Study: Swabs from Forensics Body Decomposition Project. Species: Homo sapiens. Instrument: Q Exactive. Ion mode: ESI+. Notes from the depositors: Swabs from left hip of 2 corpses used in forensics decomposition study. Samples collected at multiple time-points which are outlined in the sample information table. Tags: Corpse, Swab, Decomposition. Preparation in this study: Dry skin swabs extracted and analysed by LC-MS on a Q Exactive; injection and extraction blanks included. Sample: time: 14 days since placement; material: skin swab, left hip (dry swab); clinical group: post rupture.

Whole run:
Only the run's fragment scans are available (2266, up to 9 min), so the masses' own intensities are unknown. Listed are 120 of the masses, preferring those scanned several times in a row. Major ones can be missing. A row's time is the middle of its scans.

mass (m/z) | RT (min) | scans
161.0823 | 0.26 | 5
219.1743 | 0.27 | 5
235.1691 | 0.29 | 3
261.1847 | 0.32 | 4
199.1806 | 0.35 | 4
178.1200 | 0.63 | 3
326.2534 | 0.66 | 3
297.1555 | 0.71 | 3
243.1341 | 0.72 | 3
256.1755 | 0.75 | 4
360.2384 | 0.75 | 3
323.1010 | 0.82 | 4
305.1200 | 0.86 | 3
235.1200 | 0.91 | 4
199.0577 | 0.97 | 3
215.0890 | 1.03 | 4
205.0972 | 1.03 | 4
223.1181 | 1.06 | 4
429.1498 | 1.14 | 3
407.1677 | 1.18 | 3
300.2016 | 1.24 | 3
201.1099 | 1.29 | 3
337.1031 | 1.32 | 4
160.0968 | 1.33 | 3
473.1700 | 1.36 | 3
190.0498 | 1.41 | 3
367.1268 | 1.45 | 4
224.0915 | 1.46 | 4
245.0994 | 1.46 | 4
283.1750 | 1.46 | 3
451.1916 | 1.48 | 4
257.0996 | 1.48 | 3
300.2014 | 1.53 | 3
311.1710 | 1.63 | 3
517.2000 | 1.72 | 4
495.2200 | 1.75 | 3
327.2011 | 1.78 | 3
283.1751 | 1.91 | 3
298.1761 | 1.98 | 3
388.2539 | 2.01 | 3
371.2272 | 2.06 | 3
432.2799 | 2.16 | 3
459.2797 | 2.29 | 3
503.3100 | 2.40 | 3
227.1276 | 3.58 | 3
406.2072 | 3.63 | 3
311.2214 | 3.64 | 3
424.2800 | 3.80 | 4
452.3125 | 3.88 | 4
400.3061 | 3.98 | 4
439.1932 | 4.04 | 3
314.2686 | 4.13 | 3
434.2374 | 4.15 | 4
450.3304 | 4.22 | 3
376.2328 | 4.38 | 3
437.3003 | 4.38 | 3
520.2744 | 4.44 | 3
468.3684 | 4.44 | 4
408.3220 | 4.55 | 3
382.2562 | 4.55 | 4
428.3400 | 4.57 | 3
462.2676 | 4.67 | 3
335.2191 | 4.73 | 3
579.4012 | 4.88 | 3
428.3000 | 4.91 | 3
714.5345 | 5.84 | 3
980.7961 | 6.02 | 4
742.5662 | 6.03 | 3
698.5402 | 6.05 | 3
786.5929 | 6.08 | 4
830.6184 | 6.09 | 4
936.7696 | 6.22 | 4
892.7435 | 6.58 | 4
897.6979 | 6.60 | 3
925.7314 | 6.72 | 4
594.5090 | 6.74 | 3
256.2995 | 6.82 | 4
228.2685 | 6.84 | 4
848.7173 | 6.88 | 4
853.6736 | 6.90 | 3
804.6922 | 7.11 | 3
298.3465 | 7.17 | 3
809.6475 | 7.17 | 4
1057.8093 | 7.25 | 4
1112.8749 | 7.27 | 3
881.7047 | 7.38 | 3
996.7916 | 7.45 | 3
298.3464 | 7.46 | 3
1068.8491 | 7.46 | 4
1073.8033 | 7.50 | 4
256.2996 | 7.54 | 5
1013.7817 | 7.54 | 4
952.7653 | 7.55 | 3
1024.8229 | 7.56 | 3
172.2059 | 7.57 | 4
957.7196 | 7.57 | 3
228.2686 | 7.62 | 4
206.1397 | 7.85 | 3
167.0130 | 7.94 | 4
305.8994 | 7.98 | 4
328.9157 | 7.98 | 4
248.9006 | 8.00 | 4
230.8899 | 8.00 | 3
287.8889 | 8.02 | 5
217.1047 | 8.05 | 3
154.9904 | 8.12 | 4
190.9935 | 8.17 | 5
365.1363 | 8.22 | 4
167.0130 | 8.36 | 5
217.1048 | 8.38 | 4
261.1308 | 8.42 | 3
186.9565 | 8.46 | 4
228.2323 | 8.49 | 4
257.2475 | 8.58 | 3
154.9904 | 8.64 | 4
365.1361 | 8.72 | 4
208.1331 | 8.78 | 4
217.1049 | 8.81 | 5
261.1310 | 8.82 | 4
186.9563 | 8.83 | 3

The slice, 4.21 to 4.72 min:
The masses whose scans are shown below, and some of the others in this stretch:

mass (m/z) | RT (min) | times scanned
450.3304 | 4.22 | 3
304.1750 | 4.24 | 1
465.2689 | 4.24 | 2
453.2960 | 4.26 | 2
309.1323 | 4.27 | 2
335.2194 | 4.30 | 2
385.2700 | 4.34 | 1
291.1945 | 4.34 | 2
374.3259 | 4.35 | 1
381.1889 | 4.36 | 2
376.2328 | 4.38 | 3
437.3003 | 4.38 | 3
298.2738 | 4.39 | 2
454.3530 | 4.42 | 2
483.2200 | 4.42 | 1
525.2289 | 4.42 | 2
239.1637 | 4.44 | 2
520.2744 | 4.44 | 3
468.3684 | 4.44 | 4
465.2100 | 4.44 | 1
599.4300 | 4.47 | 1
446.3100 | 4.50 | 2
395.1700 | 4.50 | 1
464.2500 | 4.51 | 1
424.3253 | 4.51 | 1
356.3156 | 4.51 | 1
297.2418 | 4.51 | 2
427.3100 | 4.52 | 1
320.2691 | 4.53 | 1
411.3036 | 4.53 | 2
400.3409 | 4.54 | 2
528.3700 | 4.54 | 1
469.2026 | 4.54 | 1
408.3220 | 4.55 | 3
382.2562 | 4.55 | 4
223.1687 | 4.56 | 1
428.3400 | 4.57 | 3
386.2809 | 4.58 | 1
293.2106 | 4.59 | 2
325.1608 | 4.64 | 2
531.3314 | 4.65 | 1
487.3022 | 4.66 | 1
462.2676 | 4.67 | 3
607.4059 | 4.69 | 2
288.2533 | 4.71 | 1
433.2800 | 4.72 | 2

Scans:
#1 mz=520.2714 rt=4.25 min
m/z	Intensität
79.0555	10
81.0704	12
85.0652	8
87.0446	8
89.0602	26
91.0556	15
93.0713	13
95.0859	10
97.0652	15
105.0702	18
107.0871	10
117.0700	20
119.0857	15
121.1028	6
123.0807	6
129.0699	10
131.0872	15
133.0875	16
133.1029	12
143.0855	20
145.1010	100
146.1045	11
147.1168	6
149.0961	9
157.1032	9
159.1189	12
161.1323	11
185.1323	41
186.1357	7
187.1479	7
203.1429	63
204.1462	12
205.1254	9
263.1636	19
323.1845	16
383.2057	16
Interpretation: C24H42NO11+; most likely C24H38O11 as [M+NH4]+. No structure assigned. Estimated probability 0.92.
Peaks: 81.0704: C6H9+ | 85.0652: C5H9O+ | 87.0446: C4H7O2+ | 89.0602: C4H9O2+ | 95.0859: C7H11+ | 97.0652: C6H9O+ | 105.0702: C8H9+ | 117.0700: C9H9+ | 119.0857: C9H11+ | 123.0807: C8H11O+ | 129.0699: C10H9+ | 143.0855: C11H11+ | 145.1010: C11H13+ | 147.1168: C11H15+ | 149.0961: C10H13O+ | 161.1323: C12H17+ | 185.1323: C14H17+ | 187.1479: C14H19+ | 203.1429: C14H19O+ | 263.1636: C16H23O3+ | 323.1845: C18H27O5+ | 383.2057: C20H31O7+

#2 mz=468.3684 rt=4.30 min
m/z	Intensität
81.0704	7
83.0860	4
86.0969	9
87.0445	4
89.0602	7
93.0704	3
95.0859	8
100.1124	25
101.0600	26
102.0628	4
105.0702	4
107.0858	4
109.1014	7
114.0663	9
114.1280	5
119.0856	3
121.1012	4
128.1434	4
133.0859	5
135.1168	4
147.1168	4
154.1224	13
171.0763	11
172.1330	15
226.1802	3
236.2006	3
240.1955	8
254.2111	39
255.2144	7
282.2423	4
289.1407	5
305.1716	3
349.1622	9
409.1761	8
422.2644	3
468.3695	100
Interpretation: Low-mass fragments fit 171.0763 C7H11N2O3+, 147.1168 C11H15+, 135.1168 C10H15+, 128.1434 C8H18N+, 121.1012 C9H13+, 119.0856 C9H11+, 114.1280 C7H16N+, 109.1014 C8H13+, 107.0858 C8H11+, 105.0702 C8H9+, 101.0600 C5H9O2+, 100.1124 C6H14N+, 95.0859 C7H11+, 93.0704 C7H9+, 89.0602 C4H9O2+, 87.0445 C4H7O2+, 86.0969 C5H12N+, 83.0860 C6H11+, 81.0704 C6H9+.

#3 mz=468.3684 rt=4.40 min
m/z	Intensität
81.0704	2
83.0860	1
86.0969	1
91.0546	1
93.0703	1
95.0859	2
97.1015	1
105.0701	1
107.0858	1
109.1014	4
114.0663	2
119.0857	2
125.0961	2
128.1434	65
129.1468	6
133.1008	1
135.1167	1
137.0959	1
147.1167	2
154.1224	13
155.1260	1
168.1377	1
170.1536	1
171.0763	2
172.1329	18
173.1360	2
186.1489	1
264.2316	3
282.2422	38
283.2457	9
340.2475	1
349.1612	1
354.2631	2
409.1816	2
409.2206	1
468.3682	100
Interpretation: Formula candidates: C27H50NO5+, score 0.82. Under C27H50NO5+: assigned product ions: 282.2422 C17H32NO2+, 264.2316 C17H30NO+, 172.1329 C9H18NO2+, 154.1224 C9H16NO+, 109.1014 C8H13+.

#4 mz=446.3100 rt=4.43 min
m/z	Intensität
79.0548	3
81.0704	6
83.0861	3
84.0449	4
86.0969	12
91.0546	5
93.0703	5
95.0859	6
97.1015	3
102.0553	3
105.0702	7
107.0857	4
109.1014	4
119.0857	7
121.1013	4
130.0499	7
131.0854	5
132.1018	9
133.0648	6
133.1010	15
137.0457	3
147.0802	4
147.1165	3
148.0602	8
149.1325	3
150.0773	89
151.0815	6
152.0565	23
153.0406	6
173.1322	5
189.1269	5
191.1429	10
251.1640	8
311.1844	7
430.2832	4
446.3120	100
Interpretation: Low-mass fragments fit 173.1322 C13H17+, 131.0854 C10H11+, 130.0499 C5H8NO3+, 119.0857 C9H11+, 105.0702 C8H9+, 95.0859 C7H11+, 93.0703 C7H9+, 91.0546 C7H7+, 86.0969 C5H12N+, 81.0704 C6H9+.

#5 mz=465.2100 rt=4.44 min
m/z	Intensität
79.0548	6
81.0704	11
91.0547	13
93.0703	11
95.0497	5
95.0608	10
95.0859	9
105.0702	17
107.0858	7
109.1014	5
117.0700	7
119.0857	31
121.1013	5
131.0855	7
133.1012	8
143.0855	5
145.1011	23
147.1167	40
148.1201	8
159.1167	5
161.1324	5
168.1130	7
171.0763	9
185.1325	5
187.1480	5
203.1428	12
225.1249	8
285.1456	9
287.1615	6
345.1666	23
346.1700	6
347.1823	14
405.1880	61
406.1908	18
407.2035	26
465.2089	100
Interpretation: C22H34NaO9+; most likely C22H34O9 as [M+Na]+. No structure assigned. Estimated probability 0.96.
Peaks: 79.0548: C6H7+ | 81.0704: C6H9+ | 91.0547: C7H7+ | 93.0703: C7H9+ | 95.0497: C6H7O+ | 95.0859: C7H11+ | 105.0702: C8H9+ | 107.0858: C8H11+ | 109.1014: C8H13+ | 117.0700: C9H9+ | 119.0857: C9H11+ | 121.1013: C9H13+ | 131.0855: C10H11+ | 143.0855: C11H11+ | 145.1011: C11H13+ | 147.1167: C11H15+ | 159.1167: C12H15+ | 161.1324: C12H17+ | 185.1325: C14H17+ | 187.1480: C14H19+ | 203.1428: C14H19O+ | 225.1249: C14H18NaO+ | 285.1456: C16H22NaO3+ | 287.1615: C16H24NaO3+ | 345.1666: C18H26NaO5+ | 347.1823: C18H28NaO5+ | 405.1880: C20H30NaO7+ | 407.2035: C20H32NaO7+ | 465.2089: C22H34NaO9+ precursor

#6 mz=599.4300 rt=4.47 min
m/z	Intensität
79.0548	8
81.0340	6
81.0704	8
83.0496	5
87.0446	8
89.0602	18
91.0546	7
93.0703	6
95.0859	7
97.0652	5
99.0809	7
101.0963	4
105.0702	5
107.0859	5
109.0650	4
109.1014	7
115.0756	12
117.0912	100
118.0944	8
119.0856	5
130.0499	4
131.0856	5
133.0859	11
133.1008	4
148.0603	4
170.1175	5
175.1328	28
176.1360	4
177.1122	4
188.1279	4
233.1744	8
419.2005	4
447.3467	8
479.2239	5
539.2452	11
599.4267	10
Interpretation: Low-mass fragments fit 119.0856 C9H11+, 109.1014 C8H13+, 105.0702 C8H9+, 99.0809 C6H11O+, 95.0859 C7H11+, 93.0703 C7H9+, 91.0546 C7H7+, 89.0602 C4H9O2+, 87.0446 C4H7O2+, 81.0704 C6H9+, 81.0340 C5H5O+, 79.0548 C6H7+.

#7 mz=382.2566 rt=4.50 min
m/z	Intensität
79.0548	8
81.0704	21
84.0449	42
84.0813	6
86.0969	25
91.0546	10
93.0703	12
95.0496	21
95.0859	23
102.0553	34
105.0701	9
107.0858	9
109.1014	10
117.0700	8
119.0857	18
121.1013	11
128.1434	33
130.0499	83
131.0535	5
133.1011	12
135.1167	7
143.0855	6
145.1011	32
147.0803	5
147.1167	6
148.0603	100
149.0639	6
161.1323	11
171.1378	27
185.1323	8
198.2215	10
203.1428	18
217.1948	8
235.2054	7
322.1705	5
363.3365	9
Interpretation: C21H36NO5+; most likely C21H35NO5 as [M+H]+. No structure assigned. This scan alone may not settle the call. Estimated probability 0.79.
Peaks: 79.0548: C6H7+ | 81.0704: C6H9+ | 84.0449: C4H6NO+ | 84.0813: C5H10N+ | 86.0969: C5H12N+ | 91.0546: C7H7+ | 93.0703: C7H9+ | 95.0496: C6H7O+ | 95.0859: C7H11+ | 102.0553: C4H8NO2+ | 105.0701: C8H9+ | 107.0858: C8H11+ | 109.1014: C8H13+ | 117.0700: C9H9+ | 119.0857: C9H11+ | 121.1013: C9H13+ | 128.1434: C8H18N+ | 130.0499: C5H8NO3+ | 135.1167: C10H15+ | 143.0855: C11H11+ | 145.1011: C11H13+ | 147.0803: C10H11O+ | 147.1167: C11H15+ | 148.0603: C5H10NO4+ | 161.1323: C12H17+ | 171.1378: C10H19O2+ | 185.1323: C14H17+ | 198.2215: C13H28N+ | 203.1428: C14H19O+ | 217.1948: C16H25+ | 235.2054: C16H27O+

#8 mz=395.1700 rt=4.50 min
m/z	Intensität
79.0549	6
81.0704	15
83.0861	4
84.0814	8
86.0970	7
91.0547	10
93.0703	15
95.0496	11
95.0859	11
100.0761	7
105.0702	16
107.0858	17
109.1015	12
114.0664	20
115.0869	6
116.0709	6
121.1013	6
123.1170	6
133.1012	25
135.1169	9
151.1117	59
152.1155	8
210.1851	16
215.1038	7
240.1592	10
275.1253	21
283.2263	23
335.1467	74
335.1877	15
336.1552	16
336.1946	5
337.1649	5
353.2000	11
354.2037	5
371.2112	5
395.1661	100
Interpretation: Low-mass fragments fit 135.1169 C10H15+, 123.1170 C9H15+, 121.1013 C9H13+, 116.0709 C5H10NO2+, 115.0869 C5H11N2O+, 109.1015 C8H13+, 107.0858 C8H11+, 105.0702 C8H9+, 100.0761 C5H10NO+, 95.0859 C7H11+, 95.0496 C6H7O+, 93.0703 C7H9+, 91.0547 C7H7+, 86.0970 C5H12N+, 84.0814 C5H10N+, 83.0861 C6H11+, 81.0704 C6H9+, 79.0549 C6H7+.

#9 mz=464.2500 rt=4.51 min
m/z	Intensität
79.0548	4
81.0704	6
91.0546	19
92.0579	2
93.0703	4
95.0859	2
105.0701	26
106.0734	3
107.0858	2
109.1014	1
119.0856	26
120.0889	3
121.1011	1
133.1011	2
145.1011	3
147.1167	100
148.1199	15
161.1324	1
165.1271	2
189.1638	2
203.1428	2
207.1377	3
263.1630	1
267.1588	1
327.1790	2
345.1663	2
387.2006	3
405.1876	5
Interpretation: C21H38NO10+; most likely C21H34O10 as [M+NH4]+. No structure assigned. Estimated probability 0.94. Likely class: Carboxylic acids and derivatives.
Peaks: 81.0704: C6H9+ | 91.0546: C7H7+ | 93.0703: C7H9+ | 105.0701: C8H9+ | 119.0856: C9H11+ | 147.1167: C11H15+

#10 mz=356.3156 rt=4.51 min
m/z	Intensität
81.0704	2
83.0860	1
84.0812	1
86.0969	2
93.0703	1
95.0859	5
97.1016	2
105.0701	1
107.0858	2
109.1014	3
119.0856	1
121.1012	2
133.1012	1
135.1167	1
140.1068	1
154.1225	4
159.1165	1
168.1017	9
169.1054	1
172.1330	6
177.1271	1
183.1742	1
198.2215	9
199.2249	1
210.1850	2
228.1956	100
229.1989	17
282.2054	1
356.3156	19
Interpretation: Composition C21H42NO3+; not identified further. Estimated probability 0.97.
Peaks: 95.0859: C7H11+ | 154.1225: C9H16NO+ | 168.1017: C9H14NO2+ | 172.1330: C9H18NO2+ | 198.2215: C13H28N+ | 228.1956: C13H26NO2+ | 356.3156: C21H42NO3+ precursor

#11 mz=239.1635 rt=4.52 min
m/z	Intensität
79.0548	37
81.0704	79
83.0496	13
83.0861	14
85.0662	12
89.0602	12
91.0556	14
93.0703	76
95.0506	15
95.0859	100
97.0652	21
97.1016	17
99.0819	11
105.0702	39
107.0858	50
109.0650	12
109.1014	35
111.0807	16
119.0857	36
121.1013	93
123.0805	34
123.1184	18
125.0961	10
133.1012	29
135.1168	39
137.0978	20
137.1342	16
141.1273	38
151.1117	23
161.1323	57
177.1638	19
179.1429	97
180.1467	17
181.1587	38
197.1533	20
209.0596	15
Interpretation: Mass differences fit C2H2O to 197.1533, C2H4O2 to 179.1429. Formula candidates: C14H23O3+, score 0.79. Under C14H23O3+: fragments: 197.1533 C12H21O2+, 181.1587 C12H21O+, 179.1429 C12H19O+, 177.1638 C13H21+, 161.1323 C12H17+, 151.1117 C10H15O+, 141.1273 C9H17O+, 135.1168 C10H15+, 125.0961 C8H13O+, 123.0805 C8H11O+, 121.1013 C9H13+, 119.0857 C9H11+, 111.0807 C7H11O+, 109.1014 C8H13+, 109.0650 C7H9O+, 107.0858 C8H11+, 105.0702 C8H9+, 97.1016 C7H13+, 97.0652 C6H9O+, 95.0859 C7H11+, 93.0703 C7H9+, 83.0861 C6H11+, 83.0496 C5H7O+, 81.0704 C6H9+, 79.0548 C6H7+.

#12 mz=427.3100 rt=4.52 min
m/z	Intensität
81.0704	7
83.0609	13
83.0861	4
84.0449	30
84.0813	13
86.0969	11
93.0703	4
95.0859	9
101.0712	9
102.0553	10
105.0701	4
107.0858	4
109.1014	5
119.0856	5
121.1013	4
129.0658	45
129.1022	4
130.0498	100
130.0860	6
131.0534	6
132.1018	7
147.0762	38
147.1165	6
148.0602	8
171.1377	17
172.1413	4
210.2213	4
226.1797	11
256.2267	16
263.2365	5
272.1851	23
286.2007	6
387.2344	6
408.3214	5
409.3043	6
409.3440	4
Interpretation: Low-mass fragments fit 147.1165 C11H15+, 147.0762 C5H11N2O3+, 130.0498 C5H8NO3+, 129.0658 C5H9N2O2+, 109.1014 C8H13+, 102.0553 C4H8NO2+, 101.0712 C4H9N2O+, 95.0859 C7H11+, 86.0969 C5H12N+, 84.0813 C5H10N+, 84.0449 C4H6NO+, 83.0609 C4H7N2+, 81.0704 C6H9+.

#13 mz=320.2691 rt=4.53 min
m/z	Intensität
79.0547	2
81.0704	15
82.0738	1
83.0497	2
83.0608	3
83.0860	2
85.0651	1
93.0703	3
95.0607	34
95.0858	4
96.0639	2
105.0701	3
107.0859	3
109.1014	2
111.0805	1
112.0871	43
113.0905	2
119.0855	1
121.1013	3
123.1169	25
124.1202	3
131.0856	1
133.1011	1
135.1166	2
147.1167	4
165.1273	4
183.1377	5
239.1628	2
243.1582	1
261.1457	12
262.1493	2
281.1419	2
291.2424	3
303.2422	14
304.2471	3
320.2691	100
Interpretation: Ion formula probably C19H34N3O+. Estimated probability 0.50.
Peaks: 79.0547: C6H7+ | 81.0704: C6H9+ | 83.0608: C4H7N2+ | 83.0860: C6H11+ | 93.0703: C7H9+ | 95.0607: C5H7N2+ | 95.0858: C7H11+ | 105.0701: C8H9+ | 107.0859: C8H11+ | 109.1014: C8H13+ | 112.0871: C5H10N3+ | 121.1013: C9H13+ | 123.1169: C9H15+ | 135.1166: C10H15+ | 147.1167: C11H15+ | 165.1273: C11H17O+ | 291.2424: C18H31N2O+ | 303.2422: C19H31N2O+ | 320.2691: C19H34N3O+ precursor

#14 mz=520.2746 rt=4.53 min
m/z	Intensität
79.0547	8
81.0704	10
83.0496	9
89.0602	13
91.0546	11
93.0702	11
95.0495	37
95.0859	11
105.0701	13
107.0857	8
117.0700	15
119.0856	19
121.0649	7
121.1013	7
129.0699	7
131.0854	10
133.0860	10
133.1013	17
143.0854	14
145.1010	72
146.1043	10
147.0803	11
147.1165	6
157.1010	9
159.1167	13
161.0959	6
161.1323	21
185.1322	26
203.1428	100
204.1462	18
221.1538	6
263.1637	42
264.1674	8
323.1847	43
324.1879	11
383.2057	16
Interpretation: C24H42NO11+; most likely C24H38O11 as [M+NH4]+. No structure assigned. This scan alone may not settle the call. Estimated probability 0.84.
Peaks: 79.0547: C6H7+ | 81.0704: C6H9+ | 83.0496: C5H7O+ | 89.0602: C4H9O2+ | 91.0546: C7H7+ | 93.0702: C7H9+ | 95.0495: C6H7O+ | 95.0859: C7H11+ | 105.0701: C8H9+ | 107.0857: C8H11+ | 117.0700: C9H9+ | 119.0856: C9H11+ | 121.0649: C8H9O+ | 121.1013: C9H13+ | 129.0699: C10H9+ | 131.0854: C10H11+ | 143.0854: C11H11+ | 145.1010: C11H13+ | 147.0803: C10H11O+ | 147.1165: C11H15+ | 157.1010: C12H13+ | 159.1167: C12H15+ | 161.0959: C11H13O+ | 161.1323: C12H17+ | 185.1322: C14H17+ | 203.1428: C14H19O+ | 221.1538: C14H21O2+ | 263.1637: C16H23O3+ | 323.1847: C18H27O5+ | 383.2057: C20H31O7+

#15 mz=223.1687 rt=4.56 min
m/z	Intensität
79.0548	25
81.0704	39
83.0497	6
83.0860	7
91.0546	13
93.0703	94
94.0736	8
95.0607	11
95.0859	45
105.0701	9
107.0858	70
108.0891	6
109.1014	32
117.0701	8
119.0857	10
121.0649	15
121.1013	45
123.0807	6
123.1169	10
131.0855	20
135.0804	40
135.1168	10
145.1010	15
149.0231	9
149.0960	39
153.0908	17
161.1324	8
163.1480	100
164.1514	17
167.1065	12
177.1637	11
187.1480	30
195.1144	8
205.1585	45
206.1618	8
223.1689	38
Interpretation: Composition C14H23O2+; not identified further. Estimated probability 1.00.
Peaks: 79.0548: C6H7+ | 81.0704: C6H9+ | 83.0497: C5H7O+ | 83.0860: C6H11+ | 91.0546: C7H7+ | 93.0703: C7H9+ | 95.0859: C7H11+ | 105.0701: C8H9+ | 107.0858: C8H11+ | 109.1014: C8H13+ | 117.0701: C9H9+ | 119.0857: C9H11+ | 121.0649: C8H9O+ | 121.1013: C9H13+ | 123.0807: C8H11O+ | 123.1169: C9H15+ | 135.0804: C9H11O+ | 135.1168: C10H15+ | 145.1010: C11H13+ | 149.0960: C10H13O+ | 153.0908: C9H13O2+ | 161.1324: C12H17+ | 163.1480: C12H19+ | 167.1065: C10H15O2+ | 177.1637: C13H21+ | 187.1480: C14H19+ | 205.1585: C14H21O+ | 223.1689: C14H23O2+ precursor

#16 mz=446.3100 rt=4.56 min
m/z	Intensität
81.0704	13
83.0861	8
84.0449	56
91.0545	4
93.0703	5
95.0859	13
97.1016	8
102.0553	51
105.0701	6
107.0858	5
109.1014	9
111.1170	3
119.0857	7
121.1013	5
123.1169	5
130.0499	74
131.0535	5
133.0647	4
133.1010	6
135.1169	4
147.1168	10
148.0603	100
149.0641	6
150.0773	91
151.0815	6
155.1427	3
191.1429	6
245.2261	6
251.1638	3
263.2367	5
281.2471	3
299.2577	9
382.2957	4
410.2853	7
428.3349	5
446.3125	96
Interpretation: C23H44NO7+; most likely C23H43NO7 as [M+H]+. No structure assigned. Estimated probability 0.94. Likely class: Carboxylic acids and derivatives.
Peaks: 81.0704: C6H9+ | 83.0861: C6H11+ | 84.0449: C4H6NO+ | 93.0703: C7H9+ | 95.0859: C7H11+ | 97.1016: C7H13+ | 102.0553: C4H8NO2+ | 105.0701: C8H9+ | 107.0858: C8H11+ | 109.1014: C8H13+ | 119.0857: C9H11+ | 121.1013: C9H13+ | 123.1169: C9H15+ | 130.0499: C5H8NO3+ | 133.0647: C9H9O+ | 147.1168: C11H15+ | 148.0603: C5H10NO4+ | 150.0773: C5H12NO4+ | 191.1429: C13H19O+ | 245.2261: C18H29+ | 263.2367: C18H31O+ | 299.2577: C18H35O3+ | 382.2957: C22H40NO4+ | 446.3125: C23H44NO7+ precursor
Candidates for C23H43NO7 [M+H]+, with the chance of each: 0.06 CCCCCCCCC(O)C(O)CCCCCCCC(=O)NC(CCC(=O)O)C(=O)O (in silico) | 0.05 O=C(O)CCC(NC(=O)CC(O)CCCCCCCCCCCCCCCO)C(=O)O (in silico) | 0.05 CCCCCC(OC(=O)CCC(N)C(=O)O)C(O)CCCCCCCCCCC(=O)O | 0.84 other

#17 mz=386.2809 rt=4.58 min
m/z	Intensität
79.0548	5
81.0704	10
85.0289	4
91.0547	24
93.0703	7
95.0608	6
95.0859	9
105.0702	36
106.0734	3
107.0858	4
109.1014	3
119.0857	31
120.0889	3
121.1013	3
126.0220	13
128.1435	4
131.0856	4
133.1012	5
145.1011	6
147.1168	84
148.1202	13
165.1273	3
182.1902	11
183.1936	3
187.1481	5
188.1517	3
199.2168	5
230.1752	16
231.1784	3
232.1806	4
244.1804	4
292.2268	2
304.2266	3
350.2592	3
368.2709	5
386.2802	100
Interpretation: Formula candidates: C23H36N3O2+, score 0.74. If right, neutral C23H35N3O2, [M+H]+. Under C23H36N3O2+: assigned ions: 368.2709 C23H34N3O+, 244.1804 C15H22N3+, 199.2168 C12H27N2+, 187.1481 C14H19+, 182.1902 C12H24N+, 147.1168 C11H15+, 145.1011 C11H13+, 131.0856 C10H11+, 128.1435 C8H18N+, 119.0857 C9H11+, 107.0858 C8H11+, 105.0702 C8H9+, 95.0859 C7H11+, 95.0608 C5H7N2+, 93.0703 C7H9+, 91.0547 C7H7+, 85.0289 C4H5O2+, 81.0704 C6H9+, 79.0548 C6H7+.

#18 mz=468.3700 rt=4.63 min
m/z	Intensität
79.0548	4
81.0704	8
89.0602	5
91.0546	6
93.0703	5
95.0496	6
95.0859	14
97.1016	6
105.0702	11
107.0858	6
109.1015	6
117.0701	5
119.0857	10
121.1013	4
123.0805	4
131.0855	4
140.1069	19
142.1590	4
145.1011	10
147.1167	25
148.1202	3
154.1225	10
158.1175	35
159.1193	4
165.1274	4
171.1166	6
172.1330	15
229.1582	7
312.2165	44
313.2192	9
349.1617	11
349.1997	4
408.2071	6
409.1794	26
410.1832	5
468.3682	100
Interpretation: Low-mass fragments fit 171.1166 C13H15+, 147.1167 C11H15+, 145.1011 C11H13+, 142.1590 C9H20N+, 131.0855 C10H11+, 121.1013 C9H13+, 119.0857 C9H11+, 117.0701 C9H9+, 109.1015 C8H13+, 107.0858 C8H11+, 105.0702 C8H9+, 97.1016 C7H13+, 95.0859 C7H11+, 95.0496 C6H7O+, 93.0703 C7H9+, 91.0546 C7H7+, 89.0602 C4H9O2+, 81.0704 C6H9+, 79.0548 C6H7+.

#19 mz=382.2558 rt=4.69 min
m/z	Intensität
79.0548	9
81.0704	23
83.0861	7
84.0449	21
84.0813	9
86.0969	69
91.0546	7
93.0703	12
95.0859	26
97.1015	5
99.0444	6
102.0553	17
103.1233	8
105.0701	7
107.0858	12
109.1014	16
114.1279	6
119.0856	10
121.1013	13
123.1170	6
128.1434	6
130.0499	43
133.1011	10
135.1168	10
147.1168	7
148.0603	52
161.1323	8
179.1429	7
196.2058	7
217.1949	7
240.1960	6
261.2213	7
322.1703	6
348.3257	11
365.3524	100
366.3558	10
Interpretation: Ion formula probably C21H36NO5+. This scan alone may not settle the call. Estimated probability 0.56.
Peaks: 79.0548: C6H7+ | 81.0704: C6H9+ | 83.0861: C6H11+ | 84.0449: C4H6NO+ | 84.0813: C5H10N+ | 86.0969: C5H12N+ | 91.0546: C7H7+ | 93.0703: C7H9+ | 95.0859: C7H11+ | 97.1015: C7H13+ | 99.0444: C5H7O2+ | 102.0553: C4H8NO2+ | 105.0701: C8H9+ | 107.0858: C8H11+ | 109.1014: C8H13+ | 114.1279: C7H16N+ | 119.0856: C9H11+ | 121.1013: C9H13+ | 123.1170: C9H15+ | 128.1434: C8H18N+ | 130.0499: C5H8NO3+ | 135.1168: C10H15+ | 147.1168: C11H15+ | 148.0603: C5H10NO4+ | 161.1323: C12H17+ | 179.1429: C12H19O+ | 196.2058: C13H26N+ | 217.1949: C16H25+ | 240.1960: C14H26NO2+ | 261.2213: C18H29O+

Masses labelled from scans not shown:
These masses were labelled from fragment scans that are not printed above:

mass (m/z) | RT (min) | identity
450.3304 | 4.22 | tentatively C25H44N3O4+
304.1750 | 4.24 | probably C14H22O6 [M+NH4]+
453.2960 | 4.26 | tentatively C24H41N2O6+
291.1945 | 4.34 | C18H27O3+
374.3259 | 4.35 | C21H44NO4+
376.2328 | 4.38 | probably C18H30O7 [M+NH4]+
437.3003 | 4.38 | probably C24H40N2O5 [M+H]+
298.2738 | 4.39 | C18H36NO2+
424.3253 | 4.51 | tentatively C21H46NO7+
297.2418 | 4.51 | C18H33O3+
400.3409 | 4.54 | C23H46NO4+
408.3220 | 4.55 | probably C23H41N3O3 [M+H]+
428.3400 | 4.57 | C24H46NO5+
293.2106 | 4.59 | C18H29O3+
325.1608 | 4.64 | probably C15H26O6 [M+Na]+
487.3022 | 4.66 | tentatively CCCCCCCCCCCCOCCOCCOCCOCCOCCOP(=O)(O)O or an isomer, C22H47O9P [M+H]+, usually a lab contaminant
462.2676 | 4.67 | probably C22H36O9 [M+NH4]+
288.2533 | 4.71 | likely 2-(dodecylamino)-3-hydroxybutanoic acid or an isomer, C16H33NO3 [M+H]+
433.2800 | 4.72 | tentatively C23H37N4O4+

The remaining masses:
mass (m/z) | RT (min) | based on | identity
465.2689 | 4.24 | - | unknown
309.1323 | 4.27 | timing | probably [M+Na]+ of the molecule that gives 304.1750 (C14H22O6)
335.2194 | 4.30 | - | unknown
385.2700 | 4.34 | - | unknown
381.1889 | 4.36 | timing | probably [M+Na]+ of the molecule that gives 376.2328 (C18H30O7)
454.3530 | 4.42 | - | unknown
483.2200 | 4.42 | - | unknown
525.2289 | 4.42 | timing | probably [M+Na]+ of the molecule that gives 520.2744 (C24H38O11)
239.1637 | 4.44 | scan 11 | unknown
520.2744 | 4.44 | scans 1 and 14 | probably C24H38O11 [M+NH4]+
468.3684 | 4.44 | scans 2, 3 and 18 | unknown
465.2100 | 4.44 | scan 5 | probably C22H34O9 [M+Na]+
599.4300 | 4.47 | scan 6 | unknown
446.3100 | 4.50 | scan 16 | probably C23H43NO7 [M+H]+
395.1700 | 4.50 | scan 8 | unknown
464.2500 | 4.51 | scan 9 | probably C21H34O10 [M+NH4]+
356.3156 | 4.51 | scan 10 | C21H42NO3+
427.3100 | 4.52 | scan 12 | unknown
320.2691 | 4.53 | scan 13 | tentatively C19H34N3O+
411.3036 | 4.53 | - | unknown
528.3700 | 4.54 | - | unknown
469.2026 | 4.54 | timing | probably [M+Na]+ of the molecule that gives 464.2500 (C21H34O10)
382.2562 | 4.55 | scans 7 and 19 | probably C21H35NO5 [M+H]+
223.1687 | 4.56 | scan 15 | C14H23O2+
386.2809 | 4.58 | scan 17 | unknown
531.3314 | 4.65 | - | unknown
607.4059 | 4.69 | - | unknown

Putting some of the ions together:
- At 4.24 min, 2 masses probably come from one molecule, C14H22O6: 304.1750 [M+NH4]+ and 309.1323 [M+Na]+.
- At 4.38 min, 2 masses probably come from one molecule, C18H30O7: 376.2328 [M+NH4]+ and 381.1889 [M+Na]+.
- At 4.44 min, 2 masses probably come from one molecule, C24H38O11: 520.2744 [M+NH4]+ and 525.2289 [M+Na]+.
- At 4.51 min, 2 masses probably come from one molecule, C21H34O10: 464.2500 [M+NH4]+ and 469.2026 [M+Na]+.